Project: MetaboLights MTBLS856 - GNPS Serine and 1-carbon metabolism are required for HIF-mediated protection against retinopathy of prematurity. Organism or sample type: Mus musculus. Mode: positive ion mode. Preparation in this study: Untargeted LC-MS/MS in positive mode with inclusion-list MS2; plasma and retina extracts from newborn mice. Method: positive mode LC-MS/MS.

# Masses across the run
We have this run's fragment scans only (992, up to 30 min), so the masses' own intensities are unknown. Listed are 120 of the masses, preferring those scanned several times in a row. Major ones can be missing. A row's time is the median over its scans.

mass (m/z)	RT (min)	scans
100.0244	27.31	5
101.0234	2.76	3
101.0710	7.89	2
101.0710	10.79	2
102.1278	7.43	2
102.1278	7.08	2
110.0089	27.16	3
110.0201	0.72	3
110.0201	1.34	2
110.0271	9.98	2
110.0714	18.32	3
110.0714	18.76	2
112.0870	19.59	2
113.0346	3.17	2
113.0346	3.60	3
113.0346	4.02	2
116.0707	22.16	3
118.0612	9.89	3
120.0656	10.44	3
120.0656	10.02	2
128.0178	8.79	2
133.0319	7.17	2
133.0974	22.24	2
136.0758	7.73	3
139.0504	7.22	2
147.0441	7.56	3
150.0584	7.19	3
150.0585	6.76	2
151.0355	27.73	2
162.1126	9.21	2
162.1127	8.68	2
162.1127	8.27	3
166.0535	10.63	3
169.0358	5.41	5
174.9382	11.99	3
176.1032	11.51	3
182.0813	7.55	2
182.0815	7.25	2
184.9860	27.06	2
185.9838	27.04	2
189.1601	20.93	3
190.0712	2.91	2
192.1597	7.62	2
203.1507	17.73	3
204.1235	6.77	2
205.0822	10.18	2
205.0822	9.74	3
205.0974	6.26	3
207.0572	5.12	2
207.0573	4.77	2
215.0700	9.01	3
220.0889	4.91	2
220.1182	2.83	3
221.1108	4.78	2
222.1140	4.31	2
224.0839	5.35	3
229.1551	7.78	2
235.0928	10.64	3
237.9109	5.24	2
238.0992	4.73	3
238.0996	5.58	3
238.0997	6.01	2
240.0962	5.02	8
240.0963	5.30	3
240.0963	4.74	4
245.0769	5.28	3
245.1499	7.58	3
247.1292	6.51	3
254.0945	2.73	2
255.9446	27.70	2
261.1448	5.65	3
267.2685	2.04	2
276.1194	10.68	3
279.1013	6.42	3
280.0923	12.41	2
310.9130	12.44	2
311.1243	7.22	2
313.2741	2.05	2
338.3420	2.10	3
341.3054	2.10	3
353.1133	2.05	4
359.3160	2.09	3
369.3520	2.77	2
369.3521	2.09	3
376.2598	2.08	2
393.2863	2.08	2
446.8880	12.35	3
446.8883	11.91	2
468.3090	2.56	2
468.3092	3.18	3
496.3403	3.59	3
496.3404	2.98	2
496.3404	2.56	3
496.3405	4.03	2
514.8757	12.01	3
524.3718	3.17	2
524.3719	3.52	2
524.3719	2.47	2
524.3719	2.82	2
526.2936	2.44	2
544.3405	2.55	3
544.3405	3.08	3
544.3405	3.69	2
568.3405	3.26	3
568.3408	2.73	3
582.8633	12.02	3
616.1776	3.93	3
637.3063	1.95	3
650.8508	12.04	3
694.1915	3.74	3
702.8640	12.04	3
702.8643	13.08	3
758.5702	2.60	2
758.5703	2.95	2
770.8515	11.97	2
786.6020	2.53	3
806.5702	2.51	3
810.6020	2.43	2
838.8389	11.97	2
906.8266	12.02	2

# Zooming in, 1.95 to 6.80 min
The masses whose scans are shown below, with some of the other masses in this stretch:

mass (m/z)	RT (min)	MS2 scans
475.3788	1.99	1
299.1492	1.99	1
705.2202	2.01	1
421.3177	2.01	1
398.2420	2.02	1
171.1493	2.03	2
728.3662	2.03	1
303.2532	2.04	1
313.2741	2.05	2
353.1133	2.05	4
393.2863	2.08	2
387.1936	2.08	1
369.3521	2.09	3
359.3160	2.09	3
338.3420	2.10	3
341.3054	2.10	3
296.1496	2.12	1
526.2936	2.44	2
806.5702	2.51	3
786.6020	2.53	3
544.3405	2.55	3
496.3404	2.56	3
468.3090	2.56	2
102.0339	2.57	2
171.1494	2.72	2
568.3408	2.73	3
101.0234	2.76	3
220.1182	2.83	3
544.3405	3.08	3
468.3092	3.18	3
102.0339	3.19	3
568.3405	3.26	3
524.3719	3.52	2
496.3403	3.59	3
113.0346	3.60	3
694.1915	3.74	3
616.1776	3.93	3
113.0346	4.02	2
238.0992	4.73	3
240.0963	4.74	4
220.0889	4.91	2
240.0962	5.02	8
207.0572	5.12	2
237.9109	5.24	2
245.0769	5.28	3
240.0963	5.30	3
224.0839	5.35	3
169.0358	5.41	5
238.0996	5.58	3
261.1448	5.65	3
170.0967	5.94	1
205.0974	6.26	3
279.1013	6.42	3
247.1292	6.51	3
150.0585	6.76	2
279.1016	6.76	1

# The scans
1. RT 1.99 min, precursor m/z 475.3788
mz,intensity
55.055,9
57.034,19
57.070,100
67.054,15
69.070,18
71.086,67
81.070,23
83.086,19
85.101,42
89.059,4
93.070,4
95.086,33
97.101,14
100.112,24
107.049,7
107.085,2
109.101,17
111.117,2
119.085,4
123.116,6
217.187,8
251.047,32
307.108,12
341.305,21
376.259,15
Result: Ion formula probably C30H51O4+. Estimated probability 0.89.
Annotated peaks: 341.305 = C21H41O3+ (loss of C9H10O) | 123.116 = C9H15+ | 119.085 = C9H11+ | 109.101 = C8H13+ | 107.049 = C7H7O+ | 97.101 = C7H13+ | 95.086 = C7H11+ | 85.101 = C6H13+ | 83.086 = C6H11+ | 81.070 = C6H9+ | 71.086 = C5H11+ | 69.070 = C5H9+ | 67.054 = C5H7+ | 57.070 = C4H9+ | 57.034 = C3H5O+ | 55.055 = C4H7+

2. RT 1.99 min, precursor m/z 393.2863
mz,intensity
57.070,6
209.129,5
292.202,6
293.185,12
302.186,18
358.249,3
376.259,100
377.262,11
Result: Tentatively CC(C)(C)C(=O)Nc1cc(NC(=O)C(C)(C)C)cc(NC(=O)C(C)(C)C)c1 (C21H33N3O3, [M+NH4]+). Estimated probability 0.67. Class: Benzene and substituted derivatives.
Candidates for C21H33N3O3 [M+NH4]+, with the chance of each: CC(C)(C)C(=O)Nc1cc(NC(=O)C(C)(C)C)cc(NC(=O)C(C)(C)C)c1 (67%) | N-[3,5-bis(2-methylbutanoylamino)phenyl]-2-methylbutanamide, CCC(C)C(=O)Nc1cc(NC(=O)C(C)CC)cc(NC(=O)C(C)CC)c1 (5%) | something else (28%)
Annotated peaks: 376.259 = C21H34N3O3+ (loss of NH3) | 293.185 = C16H25N2O3+ (loss of C5H12N2) | 292.202 = C16H26N3O2+ (loss of C5H11NO) | 209.129 = C11H17N2O2+ (loss of C10H20N2O) | 57.070 = C4H9+

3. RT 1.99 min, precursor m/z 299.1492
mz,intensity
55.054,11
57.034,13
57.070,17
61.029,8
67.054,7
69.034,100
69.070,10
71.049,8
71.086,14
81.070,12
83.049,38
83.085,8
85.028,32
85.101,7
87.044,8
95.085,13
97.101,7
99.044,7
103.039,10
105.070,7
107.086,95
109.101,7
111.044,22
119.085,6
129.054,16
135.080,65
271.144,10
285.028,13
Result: Likely formula C15H22O6 ([M+H]+, ion C15H23O6+). Estimated probability 0.85.
Annotated peaks: 135.080 = C9H11O+ (loss of C6H12O5) | 129.054 = C6H9O3+ (loss of C9H14O3) | 119.085 = C9H11+ (loss of C6H12O6) | 111.044 = C6H7O2+ (loss of C9H16O4) | 109.101 = C8H13+ (loss of C7H10O6) | 107.086 = C8H11+ (loss of C7H12O6) | 105.070 = C8H9+ (loss of C7H14O6) | 103.039 = C4H7O3+ (loss of C11H16O3) | 99.044 = C5H7O2+ | 97.101 = C7H13+ | 95.085 = C7H11+ | 87.044 = C4H7O2+ | 85.101 = C6H13+ | 85.028 = C4H5O2+ | 83.085 = C6H11+ | 83.049 = C5H7O+ | 81.070 = C6H9+ | 71.086 = C5H11+ | 71.049 = C4H7O+ | 69.070 = C5H9+ | 69.034 = C4H5O+ | 67.054 = C5H7+ | 61.029 = C2H5O2+ | 57.070 = C4H9+ | 57.034 = C3H5O+ | 55.054 = C4H7+

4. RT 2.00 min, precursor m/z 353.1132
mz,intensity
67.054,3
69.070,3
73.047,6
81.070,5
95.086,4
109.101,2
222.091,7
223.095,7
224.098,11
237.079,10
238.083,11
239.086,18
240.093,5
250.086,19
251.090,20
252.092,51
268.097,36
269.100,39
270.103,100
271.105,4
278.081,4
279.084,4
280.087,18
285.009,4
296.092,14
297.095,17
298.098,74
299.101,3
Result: The ion is C19H17N2O5+. This scan alone may not settle the call. Much of the strong signal is not assigned to this ion.

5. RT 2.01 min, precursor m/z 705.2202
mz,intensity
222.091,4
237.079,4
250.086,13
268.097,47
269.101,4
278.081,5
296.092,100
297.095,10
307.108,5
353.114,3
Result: Likely Roxadustat, Cc1nc(C(=O)NCC(=O)O)c(O)c2ccc(Oc3ccccc3)cc12 (C19H16N2O5, [2M+H]+). Estimated probability 0.83. Class: Carboxylic acids and derivatives. This ion alone may not settle the call.
Annotated peaks: 307.108 = C18H15N2O3+ | 296.092 = C17H14NO4+ | 278.081 = C17H12NO3+ | 268.097 = C16H14NO3+ | 250.086 = C16H12NO2+

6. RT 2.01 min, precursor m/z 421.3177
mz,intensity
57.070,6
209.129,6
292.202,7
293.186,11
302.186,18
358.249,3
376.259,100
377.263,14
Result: Tentative formulas, best first: C23H41N4O3+, score 0.49. Losses from the precursor: C2H7N to 376.259. Fragments with one fitting formula: 57.070 C4H9+.

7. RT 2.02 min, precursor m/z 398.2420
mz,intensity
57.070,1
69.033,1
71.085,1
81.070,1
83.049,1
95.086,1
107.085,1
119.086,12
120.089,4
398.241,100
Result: Appears at about the same time as scan 2, and together they fit one molecule, C21H33N3O3, as [M+NH4]+ there and [M+Na]+ here. Tentatively CC(C)(C)C(=O)Nc1cc(NC(=O)C(C)(C)C)cc(NC(=O)C(C)(C)C)c1 (C21H33N3O3, [M+Na]+). Estimated probability 0.61. Class: Benzene and substituted derivatives. This ion alone may not settle the call.
Annotated peaks: 398.241 = C21H33N3NaO3+ (precursor) | 119.086 = C9H11+ | 107.085 = C8H11+ | 95.086 = C7H11+ | 83.049 = C5H7O+ | 81.070 = C6H9+ | 71.085 = C5H11+ | 69.033 = C4H5O+ | 57.070 = C4H9+

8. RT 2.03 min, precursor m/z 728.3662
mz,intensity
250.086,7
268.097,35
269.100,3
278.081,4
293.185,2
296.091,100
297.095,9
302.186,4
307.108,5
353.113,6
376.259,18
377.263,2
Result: Unknown.

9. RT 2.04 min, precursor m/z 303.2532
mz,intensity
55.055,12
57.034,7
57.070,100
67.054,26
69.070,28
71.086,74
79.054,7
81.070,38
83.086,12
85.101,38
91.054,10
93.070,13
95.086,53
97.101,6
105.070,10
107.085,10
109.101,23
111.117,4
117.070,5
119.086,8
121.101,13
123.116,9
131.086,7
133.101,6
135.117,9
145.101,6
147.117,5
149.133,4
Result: Likely formula C17H34O4 ([M+H]+, ion C17H35O4+). Estimated probability 0.98. Class: Glycerolipids.
Annotated peaks: 149.133 = C11H17+ | 147.117 = C11H15+ | 145.101 = C11H13+ | 135.117 = C10H15+ | 133.101 = C10H13+ | 131.086 = C10H11+ | 123.116 = C9H15+ | 121.101 = C9H13+ | 119.086 = C9H11+ | 117.070 = C9H9+ | 111.117 = C8H15+ (loss of C9H20O4) | 109.101 = C8H13+ | 107.085 = C8H11+ | 105.070 = C8H9+ | 97.101 = C7H13+ | 95.086 = C7H11+ | 93.070 = C7H9+ | 91.054 = C7H7+ | 85.101 = C6H13+ | 83.086 = C6H11+ | 81.070 = C6H9+ | 79.054 = C6H7+ | 71.086 = C5H11+ | 69.070 = C5H9+ | 67.054 = C5H7+ | 57.070 = C4H9+ | 57.034 = C3H5O+ | 55.055 = C4H7+

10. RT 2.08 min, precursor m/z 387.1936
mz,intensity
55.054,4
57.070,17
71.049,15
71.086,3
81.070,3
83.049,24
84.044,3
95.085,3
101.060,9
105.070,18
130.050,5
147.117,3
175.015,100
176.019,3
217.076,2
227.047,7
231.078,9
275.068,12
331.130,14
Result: Ion formula probably C21H27N2O5+.

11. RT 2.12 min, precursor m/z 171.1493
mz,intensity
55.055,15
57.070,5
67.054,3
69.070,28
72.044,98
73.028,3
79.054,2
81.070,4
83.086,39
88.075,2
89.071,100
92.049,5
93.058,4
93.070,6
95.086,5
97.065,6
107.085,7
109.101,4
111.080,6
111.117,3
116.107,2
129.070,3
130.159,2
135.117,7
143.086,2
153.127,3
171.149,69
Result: Tentatively 3-Cyclohexyl-1,1-dimethylurea, CN(C)C(=O)NC1CCCCC1 (C9H18N2O, [M+H]+). Estimated probability 0.60.
Candidates for C9H18N2O [M+H]+, with the chance of each: 3-Cyclohexyl-1,1-dimethylurea, CN(C)C(=O)NC1CCCCC1 (60%) | something else (40%)
Annotated peaks: 171.149 = C9H19N2O+ (precursor) | 111.080 = C7H11O+ (loss of C2H8N2) | 107.085 = C8H11+ | 97.065 = C6H9O+ (loss of C3H10N2) | 95.086 = C7H11+ (loss of C2H8N2O) | 93.070 = C7H9+ | 92.049 = C6H6N+ | 89.071 = C3H9N2O+ (loss of C6H10) | 83.086 = C6H11+ (loss of C3H8N2O) | 72.044 = C3H6NO+ (loss of C6H13N) | 69.070 = C5H9+ (loss of C4H10N2O) | 57.070 = C4H9+ (loss of C5H10N2O) | 55.055 = C4H7+ (loss of C5H12N2O)

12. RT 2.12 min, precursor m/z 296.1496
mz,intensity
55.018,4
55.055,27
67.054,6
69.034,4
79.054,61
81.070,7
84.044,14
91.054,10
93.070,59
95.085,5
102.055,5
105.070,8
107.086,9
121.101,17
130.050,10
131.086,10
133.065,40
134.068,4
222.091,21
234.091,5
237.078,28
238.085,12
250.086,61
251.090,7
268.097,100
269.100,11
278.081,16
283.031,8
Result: Likely formula C15H21NO5 ([M+H]+, ion C15H22NO5+).

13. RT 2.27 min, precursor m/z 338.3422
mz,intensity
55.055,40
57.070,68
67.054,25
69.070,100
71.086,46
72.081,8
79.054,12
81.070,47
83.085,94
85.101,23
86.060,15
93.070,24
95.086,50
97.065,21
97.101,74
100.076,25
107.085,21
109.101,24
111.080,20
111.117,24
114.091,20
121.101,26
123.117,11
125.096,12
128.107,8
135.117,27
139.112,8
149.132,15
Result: Likely formula C22H43NO ([M+H]+, ion C22H44NO+). Estimated probability 0.91. Class: Fatty Acyls.
Annotated peaks: 149.132 = C11H17+ | 139.112 = C9H15O+ (loss of C13H29N) | 135.117 = C10H15+ | 128.107 = C7H14NO+ | 125.096 = C8H13O+ | 123.117 = C9H15+ | 121.101 = C9H13+ | 114.091 = C6H12NO+ | 111.117 = C8H15+ | 111.080 = C7H11O+ | 109.101 = C8H13+ | 107.085 = C8H11+ | 100.076 = C5H10NO+ | 97.101 = C7H13+ | 97.065 = C6H9O+ | 95.086 = C7H11+ | 93.070 = C7H9+ | 86.060 = C4H8NO+ | 85.101 = C6H13+ | 83.085 = C6H11+ | 81.070 = C6H9+ | 79.054 = C6H7+ | 72.081 = C4H10N+ | 71.086 = C5H11+ | 69.070 = C5H9+ | 67.054 = C5H7+ | 57.070 = C4H9+ | 55.055 = C4H7+

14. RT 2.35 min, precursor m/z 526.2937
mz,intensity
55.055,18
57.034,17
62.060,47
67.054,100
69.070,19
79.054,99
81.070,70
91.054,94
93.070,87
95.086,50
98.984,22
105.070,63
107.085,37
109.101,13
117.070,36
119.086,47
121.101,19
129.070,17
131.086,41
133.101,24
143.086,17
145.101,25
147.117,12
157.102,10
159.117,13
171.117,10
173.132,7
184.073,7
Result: Likely formula C27H44NO7P ([M+H]+, ion C27H45NO7P+). Estimated probability 0.76.
Annotated peaks: 184.073 = C5H15NO4P+ | 173.132 = C13H17+ | 171.117 = C13H15+ | 159.117 = C12H15+ | 157.102 = C12H13+ | 147.117 = C11H15+ | 145.101 = C11H13+ | 143.086 = C11H11+ | 133.101 = C10H13+ | 131.086 = C10H11+ | 129.070 = C10H9+ | 121.101 = C9H13+ | 119.086 = C9H11+ | 117.070 = C9H9+ | 109.101 = C8H13+ | 107.085 = C8H11+ | 105.070 = C8H9+ | 98.984 = H4O4P+ | 95.086 = C7H11+ | 93.070 = C7H9+ | 91.054 = C7H7+ | 81.070 = C6H9+ | 79.054 = C6H7+ | 69.070 = C5H9+ | 67.054 = C5H7+ | 62.060 = C2H8NO+ | 57.034 = C3H5O+ | 55.055 = C4H7+

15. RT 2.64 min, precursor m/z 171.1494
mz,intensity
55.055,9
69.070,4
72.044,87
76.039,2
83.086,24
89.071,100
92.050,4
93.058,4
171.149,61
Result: Likely formula C9H18N2O ([M+H]+, ion C9H19N2O+). Estimated probability 0.90.
Candidates for C9H18N2O [M+H]+, with the chance of each: 3-Cyclohexyl-1,1-dimethylurea, CN(C)C(=O)NC1CCCCC1 (28%) | something else (72%)
Annotated peaks: 171.149 = C9H19N2O+ (precursor) | 92.050 = C6H6N+ | 89.071 = C3H9N2O+ (loss of C6H10) | 83.086 = C6H11+ (loss of C3H8N2O) | 72.044 = C3H6NO+ (loss of C6H13N) | 69.070 = C5H9+ (loss of C4H10N2O) | 55.055 = C4H7+ (loss of C5H12N2O)

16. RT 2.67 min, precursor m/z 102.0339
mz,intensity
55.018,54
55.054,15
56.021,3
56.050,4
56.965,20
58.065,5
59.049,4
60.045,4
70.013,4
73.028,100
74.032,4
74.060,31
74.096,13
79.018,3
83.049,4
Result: No annotation.

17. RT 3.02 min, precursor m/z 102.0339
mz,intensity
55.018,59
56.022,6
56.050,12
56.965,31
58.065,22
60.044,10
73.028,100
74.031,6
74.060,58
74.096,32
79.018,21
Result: Unknown.

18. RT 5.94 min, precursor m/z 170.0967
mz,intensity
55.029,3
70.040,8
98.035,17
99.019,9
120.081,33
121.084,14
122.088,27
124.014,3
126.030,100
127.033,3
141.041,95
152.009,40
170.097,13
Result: No confident match or formula.

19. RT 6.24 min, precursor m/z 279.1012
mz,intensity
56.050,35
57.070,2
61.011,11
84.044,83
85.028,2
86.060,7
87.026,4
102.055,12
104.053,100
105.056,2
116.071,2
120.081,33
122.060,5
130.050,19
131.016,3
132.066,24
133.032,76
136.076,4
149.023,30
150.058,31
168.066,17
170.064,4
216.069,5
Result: Likely gamma-Glutamylmethionine, CSCCC(NC(=O)CCC(N)C(=O)O)C(=O)O (C10H18N2O5S, [M+H]+). Estimated probability 0.80. Class: Carboxylic acids and derivatives.
Candidates for C10H18N2O5S [M+H]+, with the chance of each: gamma-Glutamylmethionine, CSCCC(NC(=O)CCC(N)C(=O)O)C(=O)O (80%) | something else (20%)
Annotated peaks: 216.069 = C9H14NO3S+ (loss of CH5NO2) | 170.064 = C8H12NOS+ (loss of C2H7NO4) | 168.066 = C8H10NO3+ | 150.058 = C5H12NO2S+ (loss of C5H7NO3) | 149.023 = C8H5O3+ | 133.032 = C5H9O2S+ (loss of C5H10N2O3) | 132.066 = C5H10NO3+ (loss of C5H9NO2S) | 130.050 = C5H8NO3+ (loss of C5H11NO2S) | 122.060 = C7H8NO+ | 120.081 = C8H10N+ | 104.053 = C4H10NS+ (loss of C6H9NO5) | 102.055 = C4H8NO2+ (loss of C6H11NO3S) | 86.060 = C4H8NO+ (loss of C6H11NO4S) | 84.044 = C4H6NO+ (loss of C6H13NO4S) | 61.011 = C2H5S+ | 56.050 = C3H6N+

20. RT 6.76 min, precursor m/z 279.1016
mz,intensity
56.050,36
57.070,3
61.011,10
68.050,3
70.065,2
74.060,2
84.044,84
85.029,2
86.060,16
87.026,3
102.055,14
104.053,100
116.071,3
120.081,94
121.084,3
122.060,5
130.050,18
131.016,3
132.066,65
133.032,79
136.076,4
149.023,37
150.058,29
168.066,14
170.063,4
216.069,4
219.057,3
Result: Likely gamma-Glutamylmethionine, CSCCC(NC(=O)CCC(N)C(=O)O)C(=O)O (C10H18N2O5S, [M+H]+). Estimated probability 0.82. Class: Carboxylic acids and derivatives.
Candidates for C10H18N2O5S [M+H]+, with the chance of each: gamma-Glutamylmethionine, CSCCC(NC(=O)CCC(N)C(=O)O)C(=O)O (82%) | something else (18%)
Annotated peaks: 216.069 = C9H14NO3S+ (loss of CH5NO2) | 168.066 = C8H10NO3+ | 150.058 = C5H12NO2S+ (loss of C5H7NO3) | 149.023 = C8H5O3+ | 133.032 = C5H9O2S+ (loss of C5H10N2O3) | 132.066 = C5H10NO3+ (loss of C5H9NO2S) | 130.050 = C5H8NO3+ (loss of C5H11NO2S) | 122.060 = C7H8NO+ | 120.081 = C8H10N+ | 104.053 = C4H10NS+ (loss of C6H9NO5) | 102.055 = C4H8NO2+ (loss of C6H11NO3S) | 86.060 = C4H8NO+ (loss of C6H11NO4S) | 84.044 = C4H6NO+ (loss of C6H13NO4S) | 61.011 = C2H5S+ | 56.050 = C3H6N+

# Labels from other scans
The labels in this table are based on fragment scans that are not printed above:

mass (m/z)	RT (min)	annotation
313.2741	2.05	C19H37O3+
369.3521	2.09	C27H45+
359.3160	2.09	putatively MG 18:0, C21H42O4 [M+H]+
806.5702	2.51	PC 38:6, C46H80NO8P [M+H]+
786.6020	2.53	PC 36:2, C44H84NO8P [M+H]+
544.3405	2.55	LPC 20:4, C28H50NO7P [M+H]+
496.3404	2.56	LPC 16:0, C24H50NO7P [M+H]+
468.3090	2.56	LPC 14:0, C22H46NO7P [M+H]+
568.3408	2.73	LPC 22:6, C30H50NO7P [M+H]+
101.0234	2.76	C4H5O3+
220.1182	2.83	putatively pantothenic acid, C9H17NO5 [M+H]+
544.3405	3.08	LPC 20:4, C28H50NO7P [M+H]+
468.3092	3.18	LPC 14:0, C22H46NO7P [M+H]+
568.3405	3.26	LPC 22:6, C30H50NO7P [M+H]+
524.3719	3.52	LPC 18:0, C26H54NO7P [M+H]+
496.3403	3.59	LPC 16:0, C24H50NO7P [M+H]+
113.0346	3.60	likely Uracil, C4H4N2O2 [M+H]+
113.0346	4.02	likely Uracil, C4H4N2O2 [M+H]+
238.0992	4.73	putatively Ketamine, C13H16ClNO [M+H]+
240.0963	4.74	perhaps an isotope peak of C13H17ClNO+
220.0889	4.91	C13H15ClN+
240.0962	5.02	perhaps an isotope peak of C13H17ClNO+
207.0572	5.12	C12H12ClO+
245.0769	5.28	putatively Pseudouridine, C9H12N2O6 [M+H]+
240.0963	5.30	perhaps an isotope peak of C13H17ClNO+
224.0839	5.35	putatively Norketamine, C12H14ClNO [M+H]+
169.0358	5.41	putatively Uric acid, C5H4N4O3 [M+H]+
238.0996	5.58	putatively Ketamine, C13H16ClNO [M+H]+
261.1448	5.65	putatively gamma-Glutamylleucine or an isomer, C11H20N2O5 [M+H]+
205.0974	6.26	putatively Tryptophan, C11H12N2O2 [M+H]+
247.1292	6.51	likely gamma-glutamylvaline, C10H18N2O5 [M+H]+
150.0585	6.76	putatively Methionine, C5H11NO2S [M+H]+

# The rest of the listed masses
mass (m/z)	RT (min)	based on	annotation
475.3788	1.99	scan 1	tentatively C30H51O4+
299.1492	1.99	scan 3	probably C15H22O6 [M+H]+
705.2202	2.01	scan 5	likely Roxadustat, C19H16N2O5 [2M+H]+
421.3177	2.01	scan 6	unknown
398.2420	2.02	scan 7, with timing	probably [M+Na]+ of the molecule that gives 393.2863 (C21H33N3O3), usually a lab contaminant
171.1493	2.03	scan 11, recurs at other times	tentatively 3-Cyclohexyl-1,1-dimethylurea, C9H18N2O [M+H]+ (perhaps background, or a peak's tail)
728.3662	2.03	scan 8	unknown
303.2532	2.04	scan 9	probably C17H34O4 [M+H]+
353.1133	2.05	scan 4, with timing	probably [M+H]+ of the molecule that gives 705.2202 (likely Roxadustat)
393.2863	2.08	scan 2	tentatively CC(C)(C)C(=O)Nc1cc(NC(=O)C(C)(C)C)cc(NC(=O)C(C)(C)C)c1, C21H33N3O3 [M+NH4]+, usually a lab contaminant
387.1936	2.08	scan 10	tentatively C21H27N2O5+
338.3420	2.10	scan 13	probably C22H43NO [M+H]+
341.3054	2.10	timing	probably [M+H-H2O]+ of the molecule that gives 359.3160 (putatively MG 18:0)
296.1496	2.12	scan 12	probably C15H21NO5 [M+H]+
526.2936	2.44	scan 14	probably C27H44NO7P [M+H]+
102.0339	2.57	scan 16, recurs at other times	unknown (perhaps background, or a peak's tail)
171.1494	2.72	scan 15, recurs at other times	probably C9H18N2O [M+H]+ (perhaps background, or a peak's tail)
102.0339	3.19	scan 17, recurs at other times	unknown (perhaps background, or a peak's tail)
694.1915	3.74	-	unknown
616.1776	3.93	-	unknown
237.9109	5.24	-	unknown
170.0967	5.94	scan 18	unknown
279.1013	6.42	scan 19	likely gamma-Glutamylmethionine, C10H18N2O5S [M+H]+
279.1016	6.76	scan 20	likely gamma-Glutamylmethionine, C10H18N2O5S [M+H]+

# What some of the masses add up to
- At 2.01 min, 2 masses probably come from one molecule, likely Roxadustat (C19H16N2O5): 705.2202 [2M+H]+ and 353.1133 [M+H]+.
- At 2.08 min, 2 masses probably come from one molecule, tentatively CC(C)(C)C(=O)Nc1cc(NC(=O)C(C)(C)C)cc(NC(=O)C(C)(C)C)c1 (C21H33N3O3), usually a lab contaminant: 393.2863 [M+NH4]+ and 398.2420 [M+Na]+.
- At 2.09 min, 2 masses probably come from one molecule, putatively MG 18:0 (C21H42O4): 359.3160 [M+H]+ and 341.3054 [M+H-H2O]+.